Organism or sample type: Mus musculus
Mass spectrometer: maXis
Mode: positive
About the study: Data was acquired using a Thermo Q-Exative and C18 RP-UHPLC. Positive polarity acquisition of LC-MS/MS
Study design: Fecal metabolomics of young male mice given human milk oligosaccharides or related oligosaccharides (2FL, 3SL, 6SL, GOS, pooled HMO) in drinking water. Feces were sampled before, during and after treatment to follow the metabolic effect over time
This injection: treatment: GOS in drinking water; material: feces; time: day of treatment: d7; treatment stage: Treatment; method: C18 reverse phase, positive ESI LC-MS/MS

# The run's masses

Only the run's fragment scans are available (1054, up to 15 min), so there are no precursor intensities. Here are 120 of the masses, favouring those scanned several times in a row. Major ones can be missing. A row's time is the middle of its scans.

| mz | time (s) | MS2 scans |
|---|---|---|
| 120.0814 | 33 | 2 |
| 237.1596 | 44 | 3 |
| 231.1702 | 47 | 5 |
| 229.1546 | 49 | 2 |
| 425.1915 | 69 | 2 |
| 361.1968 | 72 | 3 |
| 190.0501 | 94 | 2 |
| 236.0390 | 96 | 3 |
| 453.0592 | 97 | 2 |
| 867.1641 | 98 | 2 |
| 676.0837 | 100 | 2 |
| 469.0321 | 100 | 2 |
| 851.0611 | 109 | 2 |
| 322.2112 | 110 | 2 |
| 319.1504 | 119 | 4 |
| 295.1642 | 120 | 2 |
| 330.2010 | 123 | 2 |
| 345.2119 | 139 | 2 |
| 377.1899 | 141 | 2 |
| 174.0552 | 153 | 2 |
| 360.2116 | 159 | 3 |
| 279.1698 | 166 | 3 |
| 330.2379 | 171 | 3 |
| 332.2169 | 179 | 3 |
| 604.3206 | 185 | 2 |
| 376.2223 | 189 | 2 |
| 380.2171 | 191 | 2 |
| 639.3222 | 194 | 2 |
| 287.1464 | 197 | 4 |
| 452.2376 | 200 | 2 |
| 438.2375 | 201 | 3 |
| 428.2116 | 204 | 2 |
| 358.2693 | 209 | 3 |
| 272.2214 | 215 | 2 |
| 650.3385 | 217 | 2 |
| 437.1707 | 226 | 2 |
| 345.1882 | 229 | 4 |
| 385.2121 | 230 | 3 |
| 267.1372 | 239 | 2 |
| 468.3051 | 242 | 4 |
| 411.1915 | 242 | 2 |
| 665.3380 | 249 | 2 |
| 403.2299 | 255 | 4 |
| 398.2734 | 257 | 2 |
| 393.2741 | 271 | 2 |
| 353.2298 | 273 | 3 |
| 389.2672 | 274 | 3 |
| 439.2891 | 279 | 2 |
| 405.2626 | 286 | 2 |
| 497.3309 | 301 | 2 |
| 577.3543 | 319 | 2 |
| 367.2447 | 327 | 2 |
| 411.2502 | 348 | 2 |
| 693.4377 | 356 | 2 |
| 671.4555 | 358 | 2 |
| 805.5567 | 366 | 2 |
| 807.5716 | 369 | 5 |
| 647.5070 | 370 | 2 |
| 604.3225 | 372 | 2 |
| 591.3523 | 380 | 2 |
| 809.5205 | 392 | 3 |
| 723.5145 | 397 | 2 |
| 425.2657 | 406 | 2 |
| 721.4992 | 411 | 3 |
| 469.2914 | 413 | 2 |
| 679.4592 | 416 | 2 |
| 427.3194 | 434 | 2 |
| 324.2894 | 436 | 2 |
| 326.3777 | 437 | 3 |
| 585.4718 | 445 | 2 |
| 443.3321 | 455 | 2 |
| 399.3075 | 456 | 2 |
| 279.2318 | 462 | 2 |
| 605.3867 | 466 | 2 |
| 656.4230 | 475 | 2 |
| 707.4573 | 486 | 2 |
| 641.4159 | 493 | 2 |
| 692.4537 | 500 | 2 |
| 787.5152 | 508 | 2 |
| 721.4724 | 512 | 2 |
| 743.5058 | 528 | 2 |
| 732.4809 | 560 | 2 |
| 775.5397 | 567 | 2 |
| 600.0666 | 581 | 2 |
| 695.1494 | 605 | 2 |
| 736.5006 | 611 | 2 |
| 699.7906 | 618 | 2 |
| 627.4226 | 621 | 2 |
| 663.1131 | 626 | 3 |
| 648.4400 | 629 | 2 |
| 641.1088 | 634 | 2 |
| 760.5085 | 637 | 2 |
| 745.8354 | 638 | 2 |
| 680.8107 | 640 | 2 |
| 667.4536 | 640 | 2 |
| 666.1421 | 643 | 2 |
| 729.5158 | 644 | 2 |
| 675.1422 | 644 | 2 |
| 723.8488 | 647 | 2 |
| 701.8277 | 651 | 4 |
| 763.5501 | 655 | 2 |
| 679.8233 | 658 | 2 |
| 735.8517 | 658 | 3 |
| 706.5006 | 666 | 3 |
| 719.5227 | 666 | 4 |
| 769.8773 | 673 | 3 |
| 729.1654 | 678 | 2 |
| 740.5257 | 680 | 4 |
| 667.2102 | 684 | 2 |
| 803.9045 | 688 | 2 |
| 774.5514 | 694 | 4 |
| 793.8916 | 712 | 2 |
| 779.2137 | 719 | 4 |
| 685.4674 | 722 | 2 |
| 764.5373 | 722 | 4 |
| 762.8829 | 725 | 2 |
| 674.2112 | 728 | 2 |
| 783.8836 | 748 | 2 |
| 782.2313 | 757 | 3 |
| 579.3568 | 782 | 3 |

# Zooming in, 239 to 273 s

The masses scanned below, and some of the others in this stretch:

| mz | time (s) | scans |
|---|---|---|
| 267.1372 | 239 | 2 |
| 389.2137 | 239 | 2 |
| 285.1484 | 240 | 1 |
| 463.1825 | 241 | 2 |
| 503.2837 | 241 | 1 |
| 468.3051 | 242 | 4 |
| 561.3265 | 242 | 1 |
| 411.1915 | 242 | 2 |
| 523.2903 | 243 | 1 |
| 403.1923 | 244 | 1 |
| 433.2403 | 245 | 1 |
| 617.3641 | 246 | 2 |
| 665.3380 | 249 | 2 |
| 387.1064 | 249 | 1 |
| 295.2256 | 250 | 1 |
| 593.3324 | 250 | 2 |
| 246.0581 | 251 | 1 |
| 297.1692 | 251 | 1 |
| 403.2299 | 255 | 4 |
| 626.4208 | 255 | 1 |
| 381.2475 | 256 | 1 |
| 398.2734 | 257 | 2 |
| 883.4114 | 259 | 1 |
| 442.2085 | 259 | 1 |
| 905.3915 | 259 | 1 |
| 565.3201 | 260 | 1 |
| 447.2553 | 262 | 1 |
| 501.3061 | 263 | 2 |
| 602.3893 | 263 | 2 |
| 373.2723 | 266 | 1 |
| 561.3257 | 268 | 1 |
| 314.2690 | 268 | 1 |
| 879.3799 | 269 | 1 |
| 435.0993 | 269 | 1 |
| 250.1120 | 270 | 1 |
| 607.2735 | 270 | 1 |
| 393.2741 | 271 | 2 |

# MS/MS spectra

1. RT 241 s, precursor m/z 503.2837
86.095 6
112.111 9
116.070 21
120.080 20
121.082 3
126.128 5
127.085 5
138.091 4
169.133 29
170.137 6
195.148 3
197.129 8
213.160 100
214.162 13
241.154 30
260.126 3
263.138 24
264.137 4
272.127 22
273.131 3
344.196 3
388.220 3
Likely formula C26H38N4O6 ([M+H]+, ion C26H39N4O6+). Confidence 0.92.
Peak formulas, by exact mass: 272.127: C16H18NO3+; 264.137: C18H18NO+; 263.138: C14H19N2O3+; 241.154: C12H21N2O3+; 213.160: C11H21N2O2+; 169.133: C9H17N2O+; 126.128: C8H16N+; 120.080: C8H10N+; 116.070: C5H10NO2+; 112.111: C7H14N+; 86.095: C5H12N+

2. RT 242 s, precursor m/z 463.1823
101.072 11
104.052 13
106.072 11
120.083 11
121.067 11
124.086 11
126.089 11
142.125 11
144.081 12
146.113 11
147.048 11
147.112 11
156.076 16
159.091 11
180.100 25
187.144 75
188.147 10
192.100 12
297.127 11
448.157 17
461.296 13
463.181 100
[M+Na]+ of C24H28N2O6; best candidate, uncertain: Diferuloyl putrescine, COc1cc(C=CC(=O)NCCCCNC(=O)C=Cc2ccc(O)c(OC)c2)ccc1O. This ion alone may not settle the call. Confidence 0.50.
Peak formulas, by exact mass: 463.181: C24H28N2NaO6+ precursor; 448.157: C23H25N2NaO6+•; 297.127: C22H17O+; 192.100: C9H15NNaO2+; 187.144: C9H19N2O2+; 159.091: C10H11N2+; 147.112: C6H15N2O2+; 144.081: C10H10N+; 126.089: C5H13NNaO+

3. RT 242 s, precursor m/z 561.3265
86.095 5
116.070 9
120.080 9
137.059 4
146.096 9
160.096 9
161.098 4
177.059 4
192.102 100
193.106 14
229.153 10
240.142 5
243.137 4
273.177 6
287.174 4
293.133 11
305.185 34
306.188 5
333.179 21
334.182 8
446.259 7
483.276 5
Likely formula C29H44N4O7 ([M+H]+, ion C29H45N4O7+). Confidence 0.89.
Peak formulas, by exact mass: 333.179: C18H25N2O4+; 305.185: C17H25N2O3+; 293.133: C11H21N2O7+; 287.174: C17H23N2O2+; 243.137: C16H19O2+; 229.153: C11H21N2O3+; 192.102: C11H14NO2+; 160.096: C7H14NO3+; 146.096: C10H12N+; 137.059: C8H9O2+; 120.080: C8H10N+; 116.070: C5H10NO2+; 86.095: C5H12N+

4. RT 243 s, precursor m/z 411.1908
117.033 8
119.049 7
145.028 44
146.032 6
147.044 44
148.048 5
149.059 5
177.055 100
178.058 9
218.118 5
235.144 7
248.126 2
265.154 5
Likely COc1cc(C=CC(=O)NCCCCNC(=O)C=Cc2ccc(O)cc2)ccc1O (C23H26N2O5, [M+H]+). Confidence 0.72. Class: Cinnamic acids and derivatives.
Candidates for C23H26N2O5 [M+H]+, with the chance of each: COc1cc(C=CC(=O)NCCCCNC(=O)C=Cc2ccc(O)cc2)ccc1O: 0.72; Coumaroyl feruloylputrescine, COc1cc(C=CC(=O)N(CCCCN)C(=O)C=Cc2ccc(O)cc2)ccc1O: 0.04; other: 0.24
Peak formulas, by exact mass: 265.154: C14H21N2O3+; 235.144: C13H19N2O2+ (piece *NCCCCNC(=O)C=Cc1ccc(O)cc1); 218.118: C13H16NO2+ (piece *CCCCNC(=O)C=Cc1ccc(O)cc1); 177.055: C10H9O3+ feruloyl acylium; 149.059: C9H9O2+; 147.044: C9H7O2+ coumaroyl acylium; 145.028: C9H5O2+; 119.049: C8H7O+ (piece *C=Cc1ccc(O)cc1); 117.033: C8H5O+

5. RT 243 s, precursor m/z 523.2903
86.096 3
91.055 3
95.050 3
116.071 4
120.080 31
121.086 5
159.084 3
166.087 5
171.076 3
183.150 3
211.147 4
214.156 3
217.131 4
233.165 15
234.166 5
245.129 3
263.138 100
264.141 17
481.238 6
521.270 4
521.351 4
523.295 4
Likely formula C29H38N4O5 ([M+H]+, ion C29H39N4O5+). Confidence 0.95.
Candidates for C29H38N4O5 [M+H]+, with the chance of each: CCC(C)C(NC(=O)C(N)Cc1ccccc1)C(=O)N1CCCC1C(=O)NC(Cc1ccccc1)C(=O)O (in silico): 0.10; CC(C)CC(NC(=O)C(N)Cc1ccccc1)C(=O)N1CCCC1C(=O)NC(Cc1ccccc1)C(=O)O (in silico): 0.09; other: 0.81
Peak formulas, by exact mass: 523.295: C29H39N4O5+ precursor; 263.138: C14H19N2O3+; 233.165: C14H21N2O+; 166.087: C9H12NO2+; 120.080: C8H10N+

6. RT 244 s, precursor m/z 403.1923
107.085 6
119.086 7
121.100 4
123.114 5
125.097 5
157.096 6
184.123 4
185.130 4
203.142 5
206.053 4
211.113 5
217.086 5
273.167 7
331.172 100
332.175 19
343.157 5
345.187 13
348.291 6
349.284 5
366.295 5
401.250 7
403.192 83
Likely formula C17H32O9 ([M+Na]+, ion C17H32NaO9+). This scan alone may not settle the call. Confidence 0.77.
Candidates for C17H32O9 [M+Na]+, with the chance of each: C=CCOCCOCCOCCOCCOCCOCCOCC(=O)O: 0.17; C=COCCOCCOCCOCCOCCOCCOCCC(=O)O: 0.11; C=CC(=O)OCCOCCOCCOCCOCCOCCOCCO: 0.03; other: 0.69
Peak formulas, by exact mass: 403.192: C17H32NaO9+ precursor; 345.187: C15H30NaO7+ (C2H2O2 lost); 331.172: C14H28NaO7+ (C3H4O2 lost); 273.167: C12H26NaO5+; 217.086: C13H13O3+; 203.142: C14H19O+; 121.100: C9H13+; 119.086: C9H11+; 107.085: C8H11+

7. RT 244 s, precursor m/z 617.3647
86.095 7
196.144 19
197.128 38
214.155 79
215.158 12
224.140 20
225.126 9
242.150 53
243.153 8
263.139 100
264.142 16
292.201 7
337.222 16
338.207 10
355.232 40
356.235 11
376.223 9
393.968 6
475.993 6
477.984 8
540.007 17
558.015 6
Likely formula C31H48N6O7 ([M+H]+, ion C31H49N6O7+). Confidence 0.98.
Peak formulas, by exact mass: 355.232: C17H31N4O4+; 338.207: C17H28N3O4+; 292.201: C16H26N3O2+; 263.139: C14H19N2O3+; 242.150: C11H20N3O3+; 224.140: C11H18N3O2+; 214.155: C10H20N3O2+; 197.128: C10H17N2O2+; 196.144: C10H18N3O+; 86.095: C5H12N+

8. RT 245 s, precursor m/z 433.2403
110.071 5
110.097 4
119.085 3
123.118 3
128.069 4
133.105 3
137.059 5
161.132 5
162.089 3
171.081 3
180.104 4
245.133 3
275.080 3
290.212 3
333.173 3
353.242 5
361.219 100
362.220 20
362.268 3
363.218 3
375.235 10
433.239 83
Ion formula probably C19H38NaO9+. This scan alone may not settle the call. Confidence 0.83.
Candidates for C19H38O9 [M+Na]+, with the chance of each: CCCCOCCOCCOCCOCCOCCOCCOCCC(=O)O: 0.16; other: 0.84
Peak formulas, by exact mass: 433.239: C19H38NaO9+ precursor; 361.219: C16H34NaO7+ (C3H4O2 lost); 161.132: C12H17+; 137.059: C8H9O2+

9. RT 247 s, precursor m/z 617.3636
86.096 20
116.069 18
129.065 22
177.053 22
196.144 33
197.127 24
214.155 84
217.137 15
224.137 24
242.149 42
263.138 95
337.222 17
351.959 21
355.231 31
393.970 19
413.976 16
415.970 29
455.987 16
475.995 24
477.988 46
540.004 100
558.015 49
Likely formula C31H48N6O7 ([M+H]+, ion C31H49N6O7+). Confidence 0.89. Class: Polypeptides.
Peak formulas, by exact mass: 263.138: C14H19N2O3+; 242.149: C11H20N3O3+; 214.155: C10H20N3O2+; 197.127: C10H17N2O2+; 196.144: C10H18N3O+; 177.053: C10H9O3+; 129.065: C5H9N2O2+; 86.096: C5H12N+

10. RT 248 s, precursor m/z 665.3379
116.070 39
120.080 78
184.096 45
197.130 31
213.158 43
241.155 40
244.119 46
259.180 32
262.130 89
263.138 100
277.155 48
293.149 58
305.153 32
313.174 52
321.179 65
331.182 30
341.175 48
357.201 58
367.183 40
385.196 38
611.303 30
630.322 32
Fragments with one fitting formula: 120.080 C8H10N+, 116.070 C5H10NO2+. Possible markers: 120.080 (phenylalanine immonium). No formula scored well. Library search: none.

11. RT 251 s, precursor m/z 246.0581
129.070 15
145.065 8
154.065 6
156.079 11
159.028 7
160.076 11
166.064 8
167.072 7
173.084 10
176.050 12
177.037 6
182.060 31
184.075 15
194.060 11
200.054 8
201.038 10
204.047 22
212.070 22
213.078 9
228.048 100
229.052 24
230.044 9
Likely formula C13H11NO2S ([M+H]+, ion C13H12NO2S+). Confidence 0.92.
Peak formulas, by exact mass: 228.048: C13H10NOS+ (H2O lost); 212.070: C13H10NO2+ (H2S lost); 204.047: C11H10NOS+ (C2H2O lost); 194.060: C13H8NO+; 184.075: C12H10NO+ (CH2OS lost); 182.060: C12H8NO+ (CH4OS lost); 177.037: C10H9OS+ (C3H3NO lost); 166.064: C12H8N+ (CH4O2S lost); 160.076: C10H10NO+ (C3H2OS lost); 154.065: C11H8N+ (C2H4O2S lost); 145.065: C10H9O+; 129.070: C10H9+

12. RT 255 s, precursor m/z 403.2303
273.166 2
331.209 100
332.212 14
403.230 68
Likely formula C18H36O8 ([M+Na]+, ion C18H36NaO8+). Confidence 0.85.

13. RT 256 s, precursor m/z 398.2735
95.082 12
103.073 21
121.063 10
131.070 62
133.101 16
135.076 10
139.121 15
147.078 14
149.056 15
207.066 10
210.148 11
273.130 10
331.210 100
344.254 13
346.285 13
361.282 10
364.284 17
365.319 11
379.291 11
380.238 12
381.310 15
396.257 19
Comes out with scan 12, and the two masses fit one molecule, C18H36O8, as [M+Na]+ there and [M+NH4]+ here. That would make the ion C18H40NO8+.
Peak formulas, by exact mass: 331.210: C17H31O6+; 210.148: C12H20NO2+; 133.101: C10H13+; 131.070: C6H11O3+

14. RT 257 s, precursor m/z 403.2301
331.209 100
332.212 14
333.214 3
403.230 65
Likely formula C18H36O8 ([M+Na]+, ion C18H36NaO8+). Confidence 0.85.

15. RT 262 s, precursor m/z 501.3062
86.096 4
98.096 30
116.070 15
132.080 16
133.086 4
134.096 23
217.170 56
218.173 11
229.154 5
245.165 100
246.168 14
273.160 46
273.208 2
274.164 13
Fragments with one fitting formula: 134.096 C9H12N+, 132.080 C9H10N+, 116.070 C5H10NO2+, 98.096 C6H12N+. Formula candidates: C27H41N4O5+ 0.13. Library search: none.

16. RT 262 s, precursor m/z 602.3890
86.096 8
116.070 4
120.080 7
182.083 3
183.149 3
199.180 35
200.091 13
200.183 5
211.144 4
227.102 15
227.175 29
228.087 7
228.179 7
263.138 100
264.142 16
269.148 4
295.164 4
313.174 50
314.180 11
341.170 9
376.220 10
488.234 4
Likely formula C32H51N5O6 ([M+H]+, ion C32H52N5O6+). Confidence 0.95.
Peak formulas, by exact mass: 376.220: C15H30N5O6+; 341.170: C16H25N2O6+; 313.174: C15H25N2O5+; 295.164: C15H23N2O4+; 263.138: C14H19N2O3+; 227.175: C12H23N2O2+; 227.102: C10H15N2O4+; 200.091: C9H14NO4+; 199.180: C11H23N2O+; 120.080: C8H10N+; 86.096: C5H12N+

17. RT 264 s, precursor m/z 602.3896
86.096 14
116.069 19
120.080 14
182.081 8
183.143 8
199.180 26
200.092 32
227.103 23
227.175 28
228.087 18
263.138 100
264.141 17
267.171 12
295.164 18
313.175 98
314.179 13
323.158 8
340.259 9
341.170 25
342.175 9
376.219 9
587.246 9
Likely formula C32H51N5O6 ([M+H]+, ion C32H52N5O6+). Confidence 0.93. Class: Polypeptides.
Peak formulas, by exact mass: 376.219: C15H30N5O6+; 341.170: C16H25N2O6+; 340.259: C18H34N3O3+; 313.175: C15H25N2O5+; 295.164: C15H23N2O4+; 267.171: C17H21N3+•; 263.138: C14H19N2O3+; 227.175: C12H23N2O2+; 227.103: C10H15N2O4+; 199.180: C11H23N2O+; 182.081: C9H12NO3+; 120.080: C8H10N+; 116.069: C5H10NO2+; 86.096: C5H12N+

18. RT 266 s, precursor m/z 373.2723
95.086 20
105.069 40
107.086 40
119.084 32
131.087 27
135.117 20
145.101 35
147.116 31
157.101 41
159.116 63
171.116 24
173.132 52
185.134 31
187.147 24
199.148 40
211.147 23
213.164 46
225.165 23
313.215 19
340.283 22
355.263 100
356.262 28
The ion is C24H37O3+. Confidence 1.00.
Peak formulas, by exact mass: 355.263: C24H35O2+ (H2O lost); 313.215: C21H29O2+ (C3H8O lost); 213.164: C16H21+; 211.147: C16H19+; 199.148: C15H19+; 187.147: C14H19+; 173.132: C13H17+; 171.116: C13H15+; 159.116: C12H15+; 157.101: C12H13+; 147.116: C11H15+; 145.101: C11H13+; 135.117: C10H15+; 119.084: C9H11+; 107.086: C8H11+; 105.069: C8H9+; 95.086: C7H11+

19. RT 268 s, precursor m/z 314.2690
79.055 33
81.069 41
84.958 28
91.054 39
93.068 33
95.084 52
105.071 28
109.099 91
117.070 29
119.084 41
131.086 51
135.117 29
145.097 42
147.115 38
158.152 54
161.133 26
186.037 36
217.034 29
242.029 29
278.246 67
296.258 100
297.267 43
The ion is C18H36NO3+. Much of the strong signal is not assigned to this ion.

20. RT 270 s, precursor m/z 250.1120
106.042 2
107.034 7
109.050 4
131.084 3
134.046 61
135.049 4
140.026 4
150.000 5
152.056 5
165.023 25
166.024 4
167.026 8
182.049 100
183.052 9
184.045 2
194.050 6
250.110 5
Likely formula C11H15N5S ([M+H]+, ion C11H16N5S+). Confidence 0.96.
Candidates for C11H15N5S [M+H]+, with the chance of each: N-(3-methylbut-2-enyl)-2-methylsulfanyl-7H-purin-6-amine, CSc1nc(NCC=C(C)C)c2[nH]cnc2n1: 0.34; other: 0.66
Peak formulas, by exact mass: 250.110: C11H16N5S+ precursor; 182.049: C6H8N5S+ (C5H8 lost); 165.023: C6H5N4S+ (C5H11N lost); 134.046: C5H4N5+; 107.034: C4H3N4+

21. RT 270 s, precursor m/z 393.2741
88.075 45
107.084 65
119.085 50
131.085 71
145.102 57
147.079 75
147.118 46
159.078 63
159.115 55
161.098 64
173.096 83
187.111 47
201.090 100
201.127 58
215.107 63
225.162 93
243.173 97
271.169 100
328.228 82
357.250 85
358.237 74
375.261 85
Ion formula probably C22H37N2O4+. This scan alone may not settle the call.

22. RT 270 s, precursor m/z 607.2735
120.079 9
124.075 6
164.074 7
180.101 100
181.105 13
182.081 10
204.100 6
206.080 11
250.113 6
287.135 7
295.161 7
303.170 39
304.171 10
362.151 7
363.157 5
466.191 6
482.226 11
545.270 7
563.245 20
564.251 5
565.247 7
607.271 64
Ion formula probably C30H40N4NaO8+. This ion alone may not settle the call. Confidence 0.65.
Peak formulas, by exact mass: 607.271: C30H40N4NaO8+ precursor; 362.151: C12H25N3NaO8+; 204.100: C10H15NNaO2+; 182.081: C9H12NO3+; 180.101: C10H14NO2+; 124.075: C7H10NO+

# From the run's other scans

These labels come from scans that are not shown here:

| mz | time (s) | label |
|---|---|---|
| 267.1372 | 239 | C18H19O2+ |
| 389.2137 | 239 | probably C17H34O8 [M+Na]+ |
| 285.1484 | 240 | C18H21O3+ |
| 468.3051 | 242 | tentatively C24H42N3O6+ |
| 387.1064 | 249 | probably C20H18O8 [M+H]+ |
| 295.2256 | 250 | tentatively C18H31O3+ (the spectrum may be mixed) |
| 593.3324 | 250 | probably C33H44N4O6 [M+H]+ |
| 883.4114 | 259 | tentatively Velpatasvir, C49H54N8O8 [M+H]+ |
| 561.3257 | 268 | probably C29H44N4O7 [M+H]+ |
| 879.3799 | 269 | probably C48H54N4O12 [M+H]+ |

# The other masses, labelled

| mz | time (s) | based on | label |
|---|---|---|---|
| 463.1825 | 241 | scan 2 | tentatively Diferuloyl putrescine, C24H28N2O6 [M+Na]+ |
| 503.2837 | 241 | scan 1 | probably C26H38N4O6 [M+H]+ |
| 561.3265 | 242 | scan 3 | probably C29H44N4O7 [M+H]+ |
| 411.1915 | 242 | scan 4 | likely COc1cc(C=CC(=O)NCCCCNC(=O)C=Cc2ccc(O)cc2)ccc1O, C23H26N2O5 [M+H]+ |
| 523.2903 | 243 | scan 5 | probably C29H38N4O5 [M+H]+ |
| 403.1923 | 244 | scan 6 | probably C17H32O9 [M+Na]+ |
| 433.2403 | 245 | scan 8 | tentatively C19H38NaO9+ |
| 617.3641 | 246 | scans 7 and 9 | probably C31H48N6O7 [M+H]+ |
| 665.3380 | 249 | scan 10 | no label |
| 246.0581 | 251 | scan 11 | probably C13H11NO2S [M+H]+ |
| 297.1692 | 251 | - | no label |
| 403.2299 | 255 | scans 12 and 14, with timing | probably [M+Na]+ of the molecule that gives 398.2734 (C18H36O8) |
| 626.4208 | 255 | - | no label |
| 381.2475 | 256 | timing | probably [M+H]+ of the molecule that gives 398.2734 (C18H36O8) |
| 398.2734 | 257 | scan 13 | probably C18H36O8 [M+NH4]+ |
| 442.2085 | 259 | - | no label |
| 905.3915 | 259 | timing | probably [M+Na]+ of the molecule that gives 883.4114 (tentatively Velpatasvir) |
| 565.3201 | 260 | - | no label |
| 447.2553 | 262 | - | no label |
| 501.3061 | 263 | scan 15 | no label |
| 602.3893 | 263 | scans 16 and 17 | probably C32H51N5O6 [M+H]+ |
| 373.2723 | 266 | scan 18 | C24H37O3+ |
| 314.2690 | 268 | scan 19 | probably C18H36NO3+ (the spectrum may be mixed) |
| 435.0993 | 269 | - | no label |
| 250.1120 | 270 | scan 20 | probably C11H15N5S [M+H]+ |
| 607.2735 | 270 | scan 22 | tentatively C30H40N4NaO8+ |
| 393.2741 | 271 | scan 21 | tentatively C22H37N2O4+ |

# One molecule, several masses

- At 257 s, 3 masses probably come from one molecule, C18H36O8: 398.2734 [M+NH4]+, 381.2475 [M+H]+ and 403.2299 [M+Na]+.
- At 259 s, 2 masses probably come from one molecule, tentatively Velpatasvir (C49H54N8O8): 883.4114 [M+H]+ and 905.3915 [M+Na]+.